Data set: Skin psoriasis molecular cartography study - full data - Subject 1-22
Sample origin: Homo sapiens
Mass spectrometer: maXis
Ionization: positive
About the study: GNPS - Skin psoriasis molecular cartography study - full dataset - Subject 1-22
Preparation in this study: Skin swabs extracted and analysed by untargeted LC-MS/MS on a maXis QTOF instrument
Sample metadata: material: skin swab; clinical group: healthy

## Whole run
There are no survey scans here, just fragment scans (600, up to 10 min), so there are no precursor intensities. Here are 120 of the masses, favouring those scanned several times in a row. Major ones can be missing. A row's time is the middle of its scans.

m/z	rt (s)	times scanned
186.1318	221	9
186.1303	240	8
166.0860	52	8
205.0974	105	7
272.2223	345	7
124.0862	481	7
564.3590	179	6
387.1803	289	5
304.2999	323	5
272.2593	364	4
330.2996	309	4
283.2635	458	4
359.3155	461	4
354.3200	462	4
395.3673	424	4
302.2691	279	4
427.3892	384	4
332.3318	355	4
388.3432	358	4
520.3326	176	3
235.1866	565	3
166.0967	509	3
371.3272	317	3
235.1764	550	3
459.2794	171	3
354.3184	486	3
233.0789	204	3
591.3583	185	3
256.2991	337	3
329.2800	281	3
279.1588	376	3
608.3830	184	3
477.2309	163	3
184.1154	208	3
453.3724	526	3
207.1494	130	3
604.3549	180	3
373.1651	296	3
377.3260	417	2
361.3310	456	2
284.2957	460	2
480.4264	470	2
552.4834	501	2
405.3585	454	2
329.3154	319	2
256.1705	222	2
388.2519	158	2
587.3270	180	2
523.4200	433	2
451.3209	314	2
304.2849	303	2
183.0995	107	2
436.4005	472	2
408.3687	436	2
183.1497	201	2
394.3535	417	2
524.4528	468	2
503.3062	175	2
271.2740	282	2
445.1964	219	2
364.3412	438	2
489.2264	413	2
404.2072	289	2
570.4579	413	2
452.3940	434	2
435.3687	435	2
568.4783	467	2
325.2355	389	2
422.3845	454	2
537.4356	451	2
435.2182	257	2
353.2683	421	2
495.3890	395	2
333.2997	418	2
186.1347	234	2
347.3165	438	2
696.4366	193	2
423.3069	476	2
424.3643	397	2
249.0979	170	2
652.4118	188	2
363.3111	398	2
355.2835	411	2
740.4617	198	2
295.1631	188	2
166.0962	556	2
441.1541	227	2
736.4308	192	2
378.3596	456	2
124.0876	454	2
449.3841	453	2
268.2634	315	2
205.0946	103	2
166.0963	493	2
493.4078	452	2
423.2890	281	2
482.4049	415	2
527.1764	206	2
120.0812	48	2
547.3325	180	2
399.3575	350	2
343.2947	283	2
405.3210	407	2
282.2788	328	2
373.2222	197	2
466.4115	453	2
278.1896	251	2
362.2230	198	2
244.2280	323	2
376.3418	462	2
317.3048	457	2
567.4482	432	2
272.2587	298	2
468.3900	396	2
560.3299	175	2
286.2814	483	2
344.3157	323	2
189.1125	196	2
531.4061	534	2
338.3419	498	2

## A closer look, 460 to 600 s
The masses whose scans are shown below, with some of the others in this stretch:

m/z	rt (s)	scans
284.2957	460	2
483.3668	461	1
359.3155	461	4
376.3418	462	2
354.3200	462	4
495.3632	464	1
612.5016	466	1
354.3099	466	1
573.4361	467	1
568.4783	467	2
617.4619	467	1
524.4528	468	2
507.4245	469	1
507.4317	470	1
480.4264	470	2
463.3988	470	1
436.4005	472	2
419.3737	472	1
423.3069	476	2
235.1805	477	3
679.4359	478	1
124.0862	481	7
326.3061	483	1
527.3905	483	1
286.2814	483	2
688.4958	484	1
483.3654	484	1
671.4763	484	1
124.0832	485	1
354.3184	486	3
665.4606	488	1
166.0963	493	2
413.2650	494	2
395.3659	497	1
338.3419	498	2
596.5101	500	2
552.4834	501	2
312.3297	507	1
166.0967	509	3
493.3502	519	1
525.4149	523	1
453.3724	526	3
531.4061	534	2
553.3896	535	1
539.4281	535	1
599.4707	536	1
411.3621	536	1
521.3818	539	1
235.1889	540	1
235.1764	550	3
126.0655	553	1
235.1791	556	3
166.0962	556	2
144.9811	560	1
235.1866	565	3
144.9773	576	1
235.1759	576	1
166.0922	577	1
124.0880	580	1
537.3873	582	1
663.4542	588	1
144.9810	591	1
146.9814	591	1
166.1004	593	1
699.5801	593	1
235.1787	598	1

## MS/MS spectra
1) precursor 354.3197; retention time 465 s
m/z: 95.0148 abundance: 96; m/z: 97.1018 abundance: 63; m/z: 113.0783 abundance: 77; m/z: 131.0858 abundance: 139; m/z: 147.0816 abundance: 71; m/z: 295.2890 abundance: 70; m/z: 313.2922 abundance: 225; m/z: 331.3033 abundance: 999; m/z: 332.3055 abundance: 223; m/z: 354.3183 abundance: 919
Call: Small ions: 131.0858 C10H11+, 97.1018 C7H13+. No formula scored well. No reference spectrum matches.

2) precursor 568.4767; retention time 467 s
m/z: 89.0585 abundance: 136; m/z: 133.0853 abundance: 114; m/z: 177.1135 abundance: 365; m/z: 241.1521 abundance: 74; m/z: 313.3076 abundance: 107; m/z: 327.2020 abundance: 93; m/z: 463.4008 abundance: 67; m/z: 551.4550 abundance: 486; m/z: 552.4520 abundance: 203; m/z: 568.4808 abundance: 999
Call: Tentative composition C30H66NO8+. Estimated probability 0.58.
Assigned peaks:
327.2020 = C14H31O8+
463.4008 = C26H55O6+ (loss of C4H11NO2)
551.4550 = C30H63O8+ (loss of NH3)
568.4808 = precursor

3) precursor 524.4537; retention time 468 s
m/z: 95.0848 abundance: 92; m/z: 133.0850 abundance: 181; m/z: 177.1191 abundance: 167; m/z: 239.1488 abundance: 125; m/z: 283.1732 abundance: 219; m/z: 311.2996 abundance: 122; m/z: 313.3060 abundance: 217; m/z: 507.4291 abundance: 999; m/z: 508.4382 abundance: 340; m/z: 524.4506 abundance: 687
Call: Ion formula C28H62NO7+; adduct and structure open. This scan alone may not settle the call.

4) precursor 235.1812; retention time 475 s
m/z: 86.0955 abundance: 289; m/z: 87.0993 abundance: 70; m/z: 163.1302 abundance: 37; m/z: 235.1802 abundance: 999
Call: Tentative composition C14H23N2O+. Estimated probability 0.62.
Assigned peaks:
86.0955 = C5H12N+ (loss of C9H11NO)
235.1802 = precursor

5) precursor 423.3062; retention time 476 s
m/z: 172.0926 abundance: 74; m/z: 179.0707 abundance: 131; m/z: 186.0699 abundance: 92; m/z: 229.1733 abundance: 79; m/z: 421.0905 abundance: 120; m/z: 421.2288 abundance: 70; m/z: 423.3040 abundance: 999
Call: Tentative composition C23H44NaO5+. Another ion of the same compound would help confirm this.

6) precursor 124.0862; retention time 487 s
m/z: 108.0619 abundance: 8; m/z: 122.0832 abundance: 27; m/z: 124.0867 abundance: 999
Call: Tentative composition C6H10N3+. This scan alone may not settle the call.

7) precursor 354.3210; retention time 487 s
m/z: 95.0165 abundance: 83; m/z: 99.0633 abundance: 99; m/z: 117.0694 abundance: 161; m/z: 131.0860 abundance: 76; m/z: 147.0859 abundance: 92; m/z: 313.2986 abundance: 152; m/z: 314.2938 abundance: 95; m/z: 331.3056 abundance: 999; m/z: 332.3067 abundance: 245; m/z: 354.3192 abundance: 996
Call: Small ions: 131.0860 C10H11+, 117.0694 C9H9+. No formula scored well. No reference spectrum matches.

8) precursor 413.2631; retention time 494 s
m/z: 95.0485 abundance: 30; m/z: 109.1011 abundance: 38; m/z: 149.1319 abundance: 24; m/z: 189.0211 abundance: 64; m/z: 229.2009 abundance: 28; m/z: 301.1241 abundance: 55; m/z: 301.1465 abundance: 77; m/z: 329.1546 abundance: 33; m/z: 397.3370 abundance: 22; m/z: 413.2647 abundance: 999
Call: Ion formula C24H38NaO4+; adduct and structure open. This scan alone may not settle the call.

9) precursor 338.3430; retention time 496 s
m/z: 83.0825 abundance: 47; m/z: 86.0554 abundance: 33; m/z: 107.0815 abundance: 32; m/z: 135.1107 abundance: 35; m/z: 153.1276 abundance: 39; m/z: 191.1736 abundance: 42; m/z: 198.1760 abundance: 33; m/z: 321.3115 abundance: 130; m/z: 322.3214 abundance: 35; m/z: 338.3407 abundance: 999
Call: Ion formula C22H44NO+; adduct and structure open. This scan alone may not settle the call.

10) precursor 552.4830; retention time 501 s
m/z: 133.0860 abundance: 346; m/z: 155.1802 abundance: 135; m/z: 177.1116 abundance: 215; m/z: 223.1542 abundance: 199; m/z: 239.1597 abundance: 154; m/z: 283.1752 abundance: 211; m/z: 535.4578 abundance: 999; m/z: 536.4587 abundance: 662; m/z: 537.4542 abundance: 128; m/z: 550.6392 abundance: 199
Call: Tentative composition C30H66NO7+.

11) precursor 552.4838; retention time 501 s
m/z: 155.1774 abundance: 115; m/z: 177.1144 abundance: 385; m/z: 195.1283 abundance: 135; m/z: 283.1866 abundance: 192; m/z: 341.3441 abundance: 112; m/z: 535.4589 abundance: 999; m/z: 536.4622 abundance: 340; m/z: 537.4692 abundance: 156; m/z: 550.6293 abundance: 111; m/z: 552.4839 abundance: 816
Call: Tentative composition C30H66NO7+. This scan alone may not settle the call. Estimated probability 0.73.
Assigned peaks:
535.4589 = C30H63O7+ (loss of NH3)
552.4839 = precursor

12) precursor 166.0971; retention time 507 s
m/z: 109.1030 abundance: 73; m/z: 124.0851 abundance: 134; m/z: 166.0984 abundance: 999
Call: Tentative composition C8H12N3O+. This scan alone may not settle the call.

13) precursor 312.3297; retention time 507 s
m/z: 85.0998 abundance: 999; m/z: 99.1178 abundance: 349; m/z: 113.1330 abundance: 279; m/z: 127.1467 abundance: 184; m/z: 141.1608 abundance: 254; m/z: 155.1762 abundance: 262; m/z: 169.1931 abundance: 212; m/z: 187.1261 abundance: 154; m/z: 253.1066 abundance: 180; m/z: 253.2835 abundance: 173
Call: Small ions: 99.1178 C7H15+, 85.0998 C6H13+. No formula scored well. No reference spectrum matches.

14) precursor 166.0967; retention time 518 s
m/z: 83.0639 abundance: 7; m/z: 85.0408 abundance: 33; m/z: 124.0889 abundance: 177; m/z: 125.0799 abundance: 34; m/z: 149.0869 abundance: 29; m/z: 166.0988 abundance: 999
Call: C8H12N3O+; most likely C8H11N3O as [M+H]+. No structure assigned.

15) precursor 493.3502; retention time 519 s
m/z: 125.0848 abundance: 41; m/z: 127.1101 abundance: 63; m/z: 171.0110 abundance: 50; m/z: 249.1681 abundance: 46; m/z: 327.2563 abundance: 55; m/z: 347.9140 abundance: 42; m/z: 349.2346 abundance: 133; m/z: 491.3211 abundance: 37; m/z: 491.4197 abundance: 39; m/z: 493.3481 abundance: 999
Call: Tentative composition C27H50NaO6+.

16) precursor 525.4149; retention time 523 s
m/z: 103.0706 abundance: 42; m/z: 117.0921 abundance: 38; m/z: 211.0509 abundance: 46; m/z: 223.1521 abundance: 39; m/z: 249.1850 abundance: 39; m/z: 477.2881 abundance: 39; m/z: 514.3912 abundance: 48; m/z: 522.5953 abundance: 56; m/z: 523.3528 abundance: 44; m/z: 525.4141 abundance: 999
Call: Small ions: 117.0921 C6H13O2+. No formula scored well. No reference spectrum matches.

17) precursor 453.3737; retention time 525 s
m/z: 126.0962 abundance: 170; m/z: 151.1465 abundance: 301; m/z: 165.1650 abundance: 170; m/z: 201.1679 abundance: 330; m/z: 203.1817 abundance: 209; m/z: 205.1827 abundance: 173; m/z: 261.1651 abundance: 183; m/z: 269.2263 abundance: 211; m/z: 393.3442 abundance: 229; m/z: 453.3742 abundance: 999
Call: Tentative composition C31H49O2+. Much of the strong signal is not assigned to this ion.

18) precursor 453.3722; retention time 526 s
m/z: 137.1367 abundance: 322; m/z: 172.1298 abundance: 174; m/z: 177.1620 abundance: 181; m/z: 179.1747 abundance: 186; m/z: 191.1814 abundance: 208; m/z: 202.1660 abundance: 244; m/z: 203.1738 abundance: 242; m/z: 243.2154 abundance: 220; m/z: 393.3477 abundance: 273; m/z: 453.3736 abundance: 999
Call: Ion formula C31H49O2+; adduct and structure open. Much of the strong signal is not assigned to this ion.

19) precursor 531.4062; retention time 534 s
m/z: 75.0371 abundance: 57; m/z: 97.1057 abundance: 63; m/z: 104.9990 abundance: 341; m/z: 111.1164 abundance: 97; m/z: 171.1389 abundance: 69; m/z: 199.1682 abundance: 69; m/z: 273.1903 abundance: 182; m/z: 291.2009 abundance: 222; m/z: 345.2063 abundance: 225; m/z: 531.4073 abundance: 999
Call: Ion formula C30H59O5S+; adduct and structure open. This scan alone may not settle the call.

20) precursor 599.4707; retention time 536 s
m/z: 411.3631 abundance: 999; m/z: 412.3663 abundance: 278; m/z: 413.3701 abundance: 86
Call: C38H63O5+; most likely C38H62O5 as [M+H]+. No structure assigned. Estimated probability 0.73.
Ranked candidates for C38H62O5 [M+H]+:
CCC(CCC(C)C1CCC2C3C(=O)C=C4CC(OC(=O)CCCCCCCC(=O)O)CCC4(C)C3CCC12C)C(C)C (in silico) (0.15)
not listed (0.85)
Assigned peaks:
411.3631 = C29H47O+ (loss of C9H16O4)

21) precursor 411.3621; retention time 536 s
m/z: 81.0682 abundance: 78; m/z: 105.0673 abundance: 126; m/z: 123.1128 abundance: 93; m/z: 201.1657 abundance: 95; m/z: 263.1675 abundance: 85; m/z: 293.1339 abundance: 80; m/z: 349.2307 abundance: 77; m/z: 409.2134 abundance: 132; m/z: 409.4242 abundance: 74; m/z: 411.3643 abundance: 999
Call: Tentative composition C29H47O+. This scan alone may not settle the call.

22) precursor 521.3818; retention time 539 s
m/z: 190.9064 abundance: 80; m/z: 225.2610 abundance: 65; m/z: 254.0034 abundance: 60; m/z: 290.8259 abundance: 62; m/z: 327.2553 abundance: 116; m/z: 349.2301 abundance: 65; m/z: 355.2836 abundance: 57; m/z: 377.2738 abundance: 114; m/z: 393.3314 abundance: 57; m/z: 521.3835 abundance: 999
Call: Tentative composition C29H54NaO6+.

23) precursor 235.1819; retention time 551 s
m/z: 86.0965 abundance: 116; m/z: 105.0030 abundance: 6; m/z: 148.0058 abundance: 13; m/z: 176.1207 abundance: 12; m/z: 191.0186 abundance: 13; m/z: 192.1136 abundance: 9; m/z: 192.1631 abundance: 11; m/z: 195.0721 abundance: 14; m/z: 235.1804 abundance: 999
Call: Tentative composition C14H23N2O+. Estimated probability 0.72.
Assigned peaks:
86.0965 = C5H12N+ (loss of C9H11NO)
176.1207 = C12H16O+•
235.1804 = precursor

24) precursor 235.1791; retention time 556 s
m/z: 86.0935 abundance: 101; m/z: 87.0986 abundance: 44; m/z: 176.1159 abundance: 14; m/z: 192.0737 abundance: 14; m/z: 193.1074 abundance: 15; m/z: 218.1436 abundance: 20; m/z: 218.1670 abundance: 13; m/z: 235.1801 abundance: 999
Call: Ion formula C14H23N2O+; adduct and structure open. This scan alone may not settle the call.

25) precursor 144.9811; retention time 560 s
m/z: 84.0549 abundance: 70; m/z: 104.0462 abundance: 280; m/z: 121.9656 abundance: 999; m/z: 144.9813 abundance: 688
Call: Tentative composition C2H7ClO3P+. Much of the strong signal is not assigned to this ion.

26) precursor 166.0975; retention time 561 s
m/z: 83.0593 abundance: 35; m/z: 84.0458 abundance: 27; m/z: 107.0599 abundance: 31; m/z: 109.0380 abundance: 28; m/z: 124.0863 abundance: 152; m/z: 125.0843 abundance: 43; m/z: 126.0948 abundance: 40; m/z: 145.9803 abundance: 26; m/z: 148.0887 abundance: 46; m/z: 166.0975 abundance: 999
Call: C8H12N3O+; most likely C8H11N3O as [M+H]+. No structure assigned. Estimated probability 0.80.
Ranked candidates for C8H11N3O [M+H]+:
CC(=O)Nc1cc(C)cc(N)n1 (in silico) (0.05)
CC(=O)Nc1nc(N)ccc1C (in silico) (0.03)
CC(=O)Nc1ccc(C)c(N)n1 (in silico) (0.03)
not listed (0.89)
Assigned peaks:
83.0593 = C4H7N2+ (loss of C4H5NO)
107.0599 = C6H7N2+ (loss of C2H5NO)
124.0863 = C6H10N3+ (loss of C2H2O)
166.0975 = precursor

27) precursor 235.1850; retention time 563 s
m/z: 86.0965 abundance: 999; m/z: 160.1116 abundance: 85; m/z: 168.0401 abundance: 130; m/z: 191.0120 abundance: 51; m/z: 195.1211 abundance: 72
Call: Small ions: 86.0965 C5H12N+. Often a marker: 86.0965 (leucine or isoleucine immonium); isomers are possible. No formula scored well. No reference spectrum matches.

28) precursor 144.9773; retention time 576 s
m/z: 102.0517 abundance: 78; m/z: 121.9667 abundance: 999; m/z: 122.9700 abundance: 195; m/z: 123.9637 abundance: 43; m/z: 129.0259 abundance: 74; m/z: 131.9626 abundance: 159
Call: Reads as inorganic or metal-containing ion. This scan alone may not settle the call. Estimated probability 0.50.

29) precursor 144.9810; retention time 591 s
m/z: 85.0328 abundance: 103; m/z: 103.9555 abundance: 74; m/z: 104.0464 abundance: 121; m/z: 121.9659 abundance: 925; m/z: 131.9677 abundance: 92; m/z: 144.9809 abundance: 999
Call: Tentative composition C2H7ClO3P+. This scan alone may not settle the call. Much of the strong signal is not assigned to this ion.

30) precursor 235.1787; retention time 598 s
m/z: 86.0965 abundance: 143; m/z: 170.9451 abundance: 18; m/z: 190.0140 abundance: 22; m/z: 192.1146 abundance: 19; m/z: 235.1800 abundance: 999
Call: C14H23N2O+; most likely C14H22N2O as [M+H]+. No structure assigned. Estimated probability 0.80.
Assigned peaks:
86.0965 = C5H12N+ (loss of C9H11NO)
235.1800 = precursor

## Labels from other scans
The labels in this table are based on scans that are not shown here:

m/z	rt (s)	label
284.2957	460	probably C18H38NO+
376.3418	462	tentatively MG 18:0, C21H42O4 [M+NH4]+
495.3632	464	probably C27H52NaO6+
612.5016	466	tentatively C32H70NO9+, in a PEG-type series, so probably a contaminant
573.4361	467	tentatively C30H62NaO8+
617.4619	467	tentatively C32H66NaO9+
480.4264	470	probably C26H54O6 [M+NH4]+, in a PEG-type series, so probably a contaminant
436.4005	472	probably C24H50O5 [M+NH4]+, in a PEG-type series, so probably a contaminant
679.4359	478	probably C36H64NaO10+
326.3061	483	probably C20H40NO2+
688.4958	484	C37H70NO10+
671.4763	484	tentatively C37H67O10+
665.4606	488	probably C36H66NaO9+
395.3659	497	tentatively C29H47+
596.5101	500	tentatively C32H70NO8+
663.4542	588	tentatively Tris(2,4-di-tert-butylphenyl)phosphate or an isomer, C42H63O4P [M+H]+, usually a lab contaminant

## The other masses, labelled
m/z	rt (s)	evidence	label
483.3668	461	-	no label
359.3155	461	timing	probably [M+H]+ of the molecule that gives 376.3418 (tentatively MG 18:0)
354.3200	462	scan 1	no label
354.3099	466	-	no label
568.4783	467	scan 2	tentatively C30H66NO8+, in a PEG-type series, so probably a contaminant
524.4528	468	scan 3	probably C28H62NO7+, in a PEG-type series, so probably a contaminant
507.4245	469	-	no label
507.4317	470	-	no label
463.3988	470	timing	probably [M+H]+ of the molecule that gives 480.4264 (C26H54O6), in a PEG-type series, so probably a contaminant
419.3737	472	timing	probably [M+H]+ of the molecule that gives 436.4005 (C24H50O5), in a PEG-type series, so probably a contaminant
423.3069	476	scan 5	tentatively C23H44NaO5+
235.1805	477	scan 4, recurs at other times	tentatively C14H23N2O+ (perhaps background, or a peak's tail)
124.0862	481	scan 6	tentatively C6H10N3+
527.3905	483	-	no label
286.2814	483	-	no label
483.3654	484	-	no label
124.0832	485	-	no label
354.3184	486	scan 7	no label
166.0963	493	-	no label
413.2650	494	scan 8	probably C24H38NaO4+
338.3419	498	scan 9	probably C22H44NO+
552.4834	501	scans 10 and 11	tentatively C30H66NO7+
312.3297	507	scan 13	no label
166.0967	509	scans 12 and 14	probably C8H11N3O [M+H]+
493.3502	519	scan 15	tentatively C27H50NaO6+
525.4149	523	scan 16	no label
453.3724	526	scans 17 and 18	tentatively C31H49O2+ (the spectrum may be mixed)
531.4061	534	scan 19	probably C30H59O5S+
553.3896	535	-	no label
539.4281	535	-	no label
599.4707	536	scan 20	probably C38H62O5 [M+H]+
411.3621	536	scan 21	tentatively C29H47O+
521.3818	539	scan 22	tentatively C29H54NaO6+
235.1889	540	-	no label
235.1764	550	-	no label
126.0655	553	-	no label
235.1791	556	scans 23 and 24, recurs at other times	tentatively C14H23N2O+ (perhaps background, or a peak's tail)
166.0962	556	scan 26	probably C8H11N3O [M+H]+
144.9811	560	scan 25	tentatively C2H7ClO3P+ (the spectrum may be mixed)
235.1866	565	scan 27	no label
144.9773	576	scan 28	probably an inorganic or metal-containing ion
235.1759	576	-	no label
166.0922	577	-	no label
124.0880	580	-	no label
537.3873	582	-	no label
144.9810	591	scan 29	tentatively C2H7ClO3P+ (the spectrum may be mixed)
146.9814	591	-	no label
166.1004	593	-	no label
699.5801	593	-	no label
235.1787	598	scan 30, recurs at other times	probably C14H22N2O [M+H]+ (perhaps background, or a peak's tail)

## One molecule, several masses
- At 462 s, 2 masses probably come from one molecule, tentatively MG 18:0 (C21H42O4): 376.3418 [M+NH4]+ and 359.3155 [M+H]+.
- At 470 s, 2 masses probably come from one molecule, C26H54O6, in a PEG-type series, so probably a contaminant: 480.4264 [M+NH4]+ and 463.3988 [M+H]+.
- At 472 s, 2 masses probably come from one molecule, C24H50O5, in a PEG-type series, so probably a contaminant: 436.4005 [M+NH4]+ and 419.3737 [M+H]+.